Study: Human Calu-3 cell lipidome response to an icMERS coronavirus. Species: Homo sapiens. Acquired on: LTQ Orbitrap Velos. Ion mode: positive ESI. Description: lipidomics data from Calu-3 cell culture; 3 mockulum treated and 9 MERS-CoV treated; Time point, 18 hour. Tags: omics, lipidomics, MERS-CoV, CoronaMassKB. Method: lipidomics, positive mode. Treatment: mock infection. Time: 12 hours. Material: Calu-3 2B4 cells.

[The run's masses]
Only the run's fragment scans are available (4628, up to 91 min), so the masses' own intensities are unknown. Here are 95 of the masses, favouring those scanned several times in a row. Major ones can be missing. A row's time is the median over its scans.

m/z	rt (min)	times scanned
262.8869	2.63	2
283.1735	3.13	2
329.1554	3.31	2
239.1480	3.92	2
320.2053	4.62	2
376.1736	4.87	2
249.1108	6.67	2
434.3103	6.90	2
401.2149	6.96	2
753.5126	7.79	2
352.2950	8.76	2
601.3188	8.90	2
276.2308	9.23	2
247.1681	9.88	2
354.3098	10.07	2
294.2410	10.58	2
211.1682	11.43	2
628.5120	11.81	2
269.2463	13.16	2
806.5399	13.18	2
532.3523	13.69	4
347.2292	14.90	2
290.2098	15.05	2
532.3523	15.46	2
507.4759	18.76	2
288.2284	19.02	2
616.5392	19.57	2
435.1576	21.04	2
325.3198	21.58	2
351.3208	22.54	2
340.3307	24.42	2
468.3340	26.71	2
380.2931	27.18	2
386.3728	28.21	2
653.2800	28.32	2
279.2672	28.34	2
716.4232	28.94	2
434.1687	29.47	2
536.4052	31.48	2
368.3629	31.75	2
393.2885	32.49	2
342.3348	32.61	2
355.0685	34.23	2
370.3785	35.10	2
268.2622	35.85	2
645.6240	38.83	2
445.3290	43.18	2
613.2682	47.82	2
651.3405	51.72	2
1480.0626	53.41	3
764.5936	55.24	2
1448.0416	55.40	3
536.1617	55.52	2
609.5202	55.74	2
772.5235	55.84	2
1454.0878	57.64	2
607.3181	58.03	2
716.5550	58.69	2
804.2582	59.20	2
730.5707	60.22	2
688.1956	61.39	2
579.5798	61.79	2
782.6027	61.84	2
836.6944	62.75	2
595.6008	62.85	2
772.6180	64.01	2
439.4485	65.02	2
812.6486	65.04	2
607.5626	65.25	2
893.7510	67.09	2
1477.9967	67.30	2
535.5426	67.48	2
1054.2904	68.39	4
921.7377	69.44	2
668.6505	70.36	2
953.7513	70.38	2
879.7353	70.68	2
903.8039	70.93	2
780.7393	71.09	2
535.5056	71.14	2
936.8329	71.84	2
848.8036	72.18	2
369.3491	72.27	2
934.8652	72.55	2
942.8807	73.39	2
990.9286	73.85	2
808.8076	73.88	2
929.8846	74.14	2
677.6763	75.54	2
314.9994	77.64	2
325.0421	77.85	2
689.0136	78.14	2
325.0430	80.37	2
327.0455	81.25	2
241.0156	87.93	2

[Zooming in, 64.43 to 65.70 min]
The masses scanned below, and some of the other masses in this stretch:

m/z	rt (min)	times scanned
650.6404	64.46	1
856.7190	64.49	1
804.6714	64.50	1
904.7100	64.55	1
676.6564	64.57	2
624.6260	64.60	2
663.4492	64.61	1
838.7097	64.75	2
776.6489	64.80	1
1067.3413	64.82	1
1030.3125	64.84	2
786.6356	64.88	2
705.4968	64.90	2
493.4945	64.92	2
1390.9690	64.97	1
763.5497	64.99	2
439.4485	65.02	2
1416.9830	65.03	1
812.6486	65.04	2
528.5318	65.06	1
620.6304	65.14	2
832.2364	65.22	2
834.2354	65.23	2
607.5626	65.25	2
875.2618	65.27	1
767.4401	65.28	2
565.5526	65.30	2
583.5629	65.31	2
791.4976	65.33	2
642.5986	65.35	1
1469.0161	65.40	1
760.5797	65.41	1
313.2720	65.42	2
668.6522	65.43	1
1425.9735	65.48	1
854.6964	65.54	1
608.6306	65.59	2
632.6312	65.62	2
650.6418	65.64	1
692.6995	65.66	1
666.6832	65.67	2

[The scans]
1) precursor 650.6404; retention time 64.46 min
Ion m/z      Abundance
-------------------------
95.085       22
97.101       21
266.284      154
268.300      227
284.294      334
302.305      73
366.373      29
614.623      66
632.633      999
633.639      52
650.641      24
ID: A weak lead: Cer 42:1;O2, C42H83NO3, [M+H]+. Estimated probability 0.67.
Peak assignments:
650.641: precursor
632.633: C42H82NO2+ (H2O lost)
614.623: C42H80NO+ (2 H2O lost)
302.305: C18H40NO2+
284.294: C18H38NO+
268.300: C18H38N+
266.284: C18H36N+

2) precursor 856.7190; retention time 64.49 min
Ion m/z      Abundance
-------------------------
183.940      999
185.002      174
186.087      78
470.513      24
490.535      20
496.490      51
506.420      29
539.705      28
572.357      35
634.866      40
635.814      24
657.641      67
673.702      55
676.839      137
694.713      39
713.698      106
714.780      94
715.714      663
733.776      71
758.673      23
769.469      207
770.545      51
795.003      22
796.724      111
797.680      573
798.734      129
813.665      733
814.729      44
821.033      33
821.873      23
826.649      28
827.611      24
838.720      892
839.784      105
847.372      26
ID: Tentative composition C50H98NO9+. This scan alone may not settle the call.

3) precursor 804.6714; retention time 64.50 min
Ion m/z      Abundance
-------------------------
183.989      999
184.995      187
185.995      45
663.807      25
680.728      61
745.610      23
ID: Tentative composition C46H93NO7P+. The selected precursor is its M+2 isotope peak.

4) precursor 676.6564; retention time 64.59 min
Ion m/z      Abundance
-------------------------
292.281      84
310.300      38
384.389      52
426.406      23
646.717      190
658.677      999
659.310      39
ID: Reads as inorganic or metal-containing ion. Estimated probability 0.80.

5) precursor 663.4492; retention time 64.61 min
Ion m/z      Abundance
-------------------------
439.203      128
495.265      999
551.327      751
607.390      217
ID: Likely Tris(2,4-di-tert-butylphenyl)phosphate, CC(C)(C)c1ccc(OP(=O)(Oc2ccc(C(C)(C)C)cc2C(C)(C)C)Oc2ccc(C(C)(C)C)cc2C(C)(C)C)c(C(C)(C)C)c1 or a close isomer (C42H63O4P, [M+H]+). Estimated probability 0.75. Likely class: Organic phosphoric acids and derivatives.
Chance of each structure for C42H63O4P [M+H]+:
0.40 Tris(2,4-di-tert-butylphenyl)phosphate, CC(C)(C)c1ccc(OP(=O)(Oc2ccc(C(C)(C)C)cc2C(C)(C)C)Oc2ccc(C(C)(C)C)cc2C(C)(C)C)c(C(C)(C)C)c1
0.04 tris(3,5-ditert-butylphenyl) phosphate, CC(C)(C)c1cc(OP(=O)(Oc2cc(C(C)(C)C)cc(C(C)(C)C)c2)Oc2cc(C(C)(C)C)cc(C(C)(C)C)c2)cc(C(C)(C)C)c1
0.56 something else
Peak assignments:
607.390: C38H56O4P+ (C4H8 lost)
551.327: C34H48O4P+
495.265: C30H40O4P+
439.203: C26H32O4P+

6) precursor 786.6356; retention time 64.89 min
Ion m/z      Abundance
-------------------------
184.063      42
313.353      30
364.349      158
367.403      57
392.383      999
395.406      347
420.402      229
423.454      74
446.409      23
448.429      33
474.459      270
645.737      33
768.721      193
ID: Tentative composition C45H89NO7P+. This scan alone may not settle the call. Much of the strong signal is not assigned to this ion.

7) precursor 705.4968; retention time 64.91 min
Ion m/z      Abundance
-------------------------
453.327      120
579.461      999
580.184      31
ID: Tentative composition C45H70O4P+. This scan alone may not settle the call.

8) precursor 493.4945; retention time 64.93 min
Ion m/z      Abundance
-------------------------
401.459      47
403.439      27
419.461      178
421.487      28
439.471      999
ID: Ion formula C33H65O2+; adduct and structure open. This ion alone may not settle the call. Much of the strong signal is not assigned to this ion.

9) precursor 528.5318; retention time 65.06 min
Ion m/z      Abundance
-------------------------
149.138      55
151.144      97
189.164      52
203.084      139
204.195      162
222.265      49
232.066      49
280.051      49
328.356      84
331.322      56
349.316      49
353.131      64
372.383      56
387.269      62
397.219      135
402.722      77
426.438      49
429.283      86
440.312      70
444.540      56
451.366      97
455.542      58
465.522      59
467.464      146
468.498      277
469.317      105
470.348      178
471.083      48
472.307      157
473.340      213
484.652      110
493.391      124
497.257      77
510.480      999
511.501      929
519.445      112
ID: Tentative composition C33H70NO3+.

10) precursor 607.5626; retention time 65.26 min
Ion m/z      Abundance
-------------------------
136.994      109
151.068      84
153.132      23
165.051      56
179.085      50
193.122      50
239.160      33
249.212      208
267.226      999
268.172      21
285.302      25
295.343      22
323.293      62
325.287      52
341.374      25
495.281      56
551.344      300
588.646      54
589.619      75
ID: Ion formula C39H75O4+; adduct and structure open. This scan alone may not settle the call.

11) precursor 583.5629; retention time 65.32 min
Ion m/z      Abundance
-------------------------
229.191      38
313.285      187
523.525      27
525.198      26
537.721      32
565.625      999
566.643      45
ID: Tentative composition C37H75O4+. This scan alone may not settle the call.

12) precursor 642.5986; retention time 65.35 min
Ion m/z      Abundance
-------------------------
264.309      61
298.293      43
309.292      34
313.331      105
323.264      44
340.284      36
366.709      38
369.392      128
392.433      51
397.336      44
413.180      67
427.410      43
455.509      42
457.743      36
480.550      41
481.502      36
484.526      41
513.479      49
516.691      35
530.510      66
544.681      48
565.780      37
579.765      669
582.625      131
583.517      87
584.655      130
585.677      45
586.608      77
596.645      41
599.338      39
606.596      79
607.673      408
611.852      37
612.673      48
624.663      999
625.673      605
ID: Tentative composition C39H80NO5+. This scan alone may not settle the call.

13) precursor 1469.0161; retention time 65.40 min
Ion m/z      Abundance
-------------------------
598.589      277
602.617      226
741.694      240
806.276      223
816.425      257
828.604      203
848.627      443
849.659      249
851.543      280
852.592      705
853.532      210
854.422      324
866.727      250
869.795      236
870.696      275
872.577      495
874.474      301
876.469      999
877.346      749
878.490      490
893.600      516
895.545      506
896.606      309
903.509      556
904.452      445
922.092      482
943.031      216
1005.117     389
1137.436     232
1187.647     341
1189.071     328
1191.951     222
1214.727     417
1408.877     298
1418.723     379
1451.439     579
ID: Tentative composition C81H148NO17P2+. This scan alone may not settle the call. Much of the strong signal is not assigned to this ion.

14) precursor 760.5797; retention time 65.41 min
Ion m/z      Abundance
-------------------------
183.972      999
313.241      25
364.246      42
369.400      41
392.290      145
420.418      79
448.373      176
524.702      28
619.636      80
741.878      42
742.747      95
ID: Tentative composition C42H83NO8P+. This scan alone may not settle the call. Much of the strong signal is not assigned to this ion.

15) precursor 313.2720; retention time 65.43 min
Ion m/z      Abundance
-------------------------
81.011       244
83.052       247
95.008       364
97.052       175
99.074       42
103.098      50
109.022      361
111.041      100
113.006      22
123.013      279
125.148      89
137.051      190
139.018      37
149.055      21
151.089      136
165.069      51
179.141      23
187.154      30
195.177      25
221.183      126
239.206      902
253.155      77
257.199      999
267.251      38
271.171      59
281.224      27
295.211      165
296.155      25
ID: Ion formula C19H37O3+; adduct and structure open. This scan alone may not settle the call. Much of the strong signal is not assigned to this ion.

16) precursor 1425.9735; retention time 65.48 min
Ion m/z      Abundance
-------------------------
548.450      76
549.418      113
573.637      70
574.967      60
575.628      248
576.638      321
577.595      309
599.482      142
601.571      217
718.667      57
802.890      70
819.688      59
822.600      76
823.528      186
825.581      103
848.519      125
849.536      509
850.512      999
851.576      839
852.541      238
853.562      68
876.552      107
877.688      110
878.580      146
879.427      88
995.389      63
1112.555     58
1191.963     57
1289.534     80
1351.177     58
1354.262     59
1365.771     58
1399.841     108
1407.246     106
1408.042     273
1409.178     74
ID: Tentative composition C77H144NaO17P2+. This scan alone may not settle the call. Much of the strong signal is not assigned to this ion.

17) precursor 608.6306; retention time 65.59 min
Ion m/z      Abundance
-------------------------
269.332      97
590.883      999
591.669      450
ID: Tentative composition C40H82NO2+. Much of the strong signal is not assigned to this ion.

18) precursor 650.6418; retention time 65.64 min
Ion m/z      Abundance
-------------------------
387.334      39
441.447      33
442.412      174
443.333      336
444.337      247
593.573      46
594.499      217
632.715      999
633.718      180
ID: Ion formula C42H84NO3+; adduct and structure open. This scan alone may not settle the call.

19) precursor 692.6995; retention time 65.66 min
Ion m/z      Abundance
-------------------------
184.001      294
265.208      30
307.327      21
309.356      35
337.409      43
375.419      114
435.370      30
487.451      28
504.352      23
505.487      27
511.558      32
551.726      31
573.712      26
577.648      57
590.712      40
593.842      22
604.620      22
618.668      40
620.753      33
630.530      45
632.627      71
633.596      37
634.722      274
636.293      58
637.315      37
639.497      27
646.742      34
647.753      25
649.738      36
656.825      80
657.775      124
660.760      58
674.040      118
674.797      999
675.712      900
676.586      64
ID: Reads as inorganic or metal-containing ion. Estimated probability 0.65.

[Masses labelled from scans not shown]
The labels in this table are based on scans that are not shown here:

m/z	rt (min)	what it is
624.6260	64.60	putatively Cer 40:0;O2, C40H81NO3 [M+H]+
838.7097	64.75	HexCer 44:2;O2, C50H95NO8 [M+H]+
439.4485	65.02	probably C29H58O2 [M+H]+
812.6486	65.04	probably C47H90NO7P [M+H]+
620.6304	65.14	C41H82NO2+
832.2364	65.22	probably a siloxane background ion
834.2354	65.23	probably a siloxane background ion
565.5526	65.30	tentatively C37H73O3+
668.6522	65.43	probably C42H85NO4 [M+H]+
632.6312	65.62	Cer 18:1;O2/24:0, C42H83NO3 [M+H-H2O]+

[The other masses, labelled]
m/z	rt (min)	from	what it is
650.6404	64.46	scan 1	tentatively Cer 42:1;O2, C42H83NO3 [M+H]+
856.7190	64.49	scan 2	tentatively C50H98NO9+
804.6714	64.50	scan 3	perhaps an isotope peak of C46H93NO7P+
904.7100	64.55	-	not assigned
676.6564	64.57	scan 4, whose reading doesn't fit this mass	not assigned
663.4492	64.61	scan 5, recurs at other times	likely Tris(2,4-di-tert-butylphenyl)phosphate or an isomer, C42H63O4P [M+H]+, usually a lab contaminant (perhaps background, or a peak's tail)
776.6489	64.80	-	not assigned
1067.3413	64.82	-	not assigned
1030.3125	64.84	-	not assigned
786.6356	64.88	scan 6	tentatively C45H89NO7P+ (the spectrum may be mixed)
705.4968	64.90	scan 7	tentatively C45H70O4P+
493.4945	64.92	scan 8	probably C33H65O2+ (the spectrum may be mixed)
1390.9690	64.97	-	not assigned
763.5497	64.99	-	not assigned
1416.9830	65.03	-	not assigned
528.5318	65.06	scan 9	tentatively C33H70NO3+
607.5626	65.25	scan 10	probably C39H75O4+
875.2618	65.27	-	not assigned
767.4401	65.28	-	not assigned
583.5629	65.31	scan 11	tentatively C37H75O4+
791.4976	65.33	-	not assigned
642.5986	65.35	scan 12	tentatively C39H80NO5+
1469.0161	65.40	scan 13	tentatively C81H148NO17P2+ (the spectrum may be mixed)
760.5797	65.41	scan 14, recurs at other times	tentatively C42H83NO8P+ (the spectrum may be mixed) (perhaps background, or a peak's tail)
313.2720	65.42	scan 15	probably C19H37O3+ (the spectrum may be mixed)
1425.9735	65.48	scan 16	tentatively C77H144NaO17P2+ (the spectrum may be mixed)
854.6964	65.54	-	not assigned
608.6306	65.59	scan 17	tentatively C40H82NO2+ (the spectrum may be mixed)
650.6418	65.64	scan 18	probably C42H84NO3+
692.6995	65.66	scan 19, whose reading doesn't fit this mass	not assigned
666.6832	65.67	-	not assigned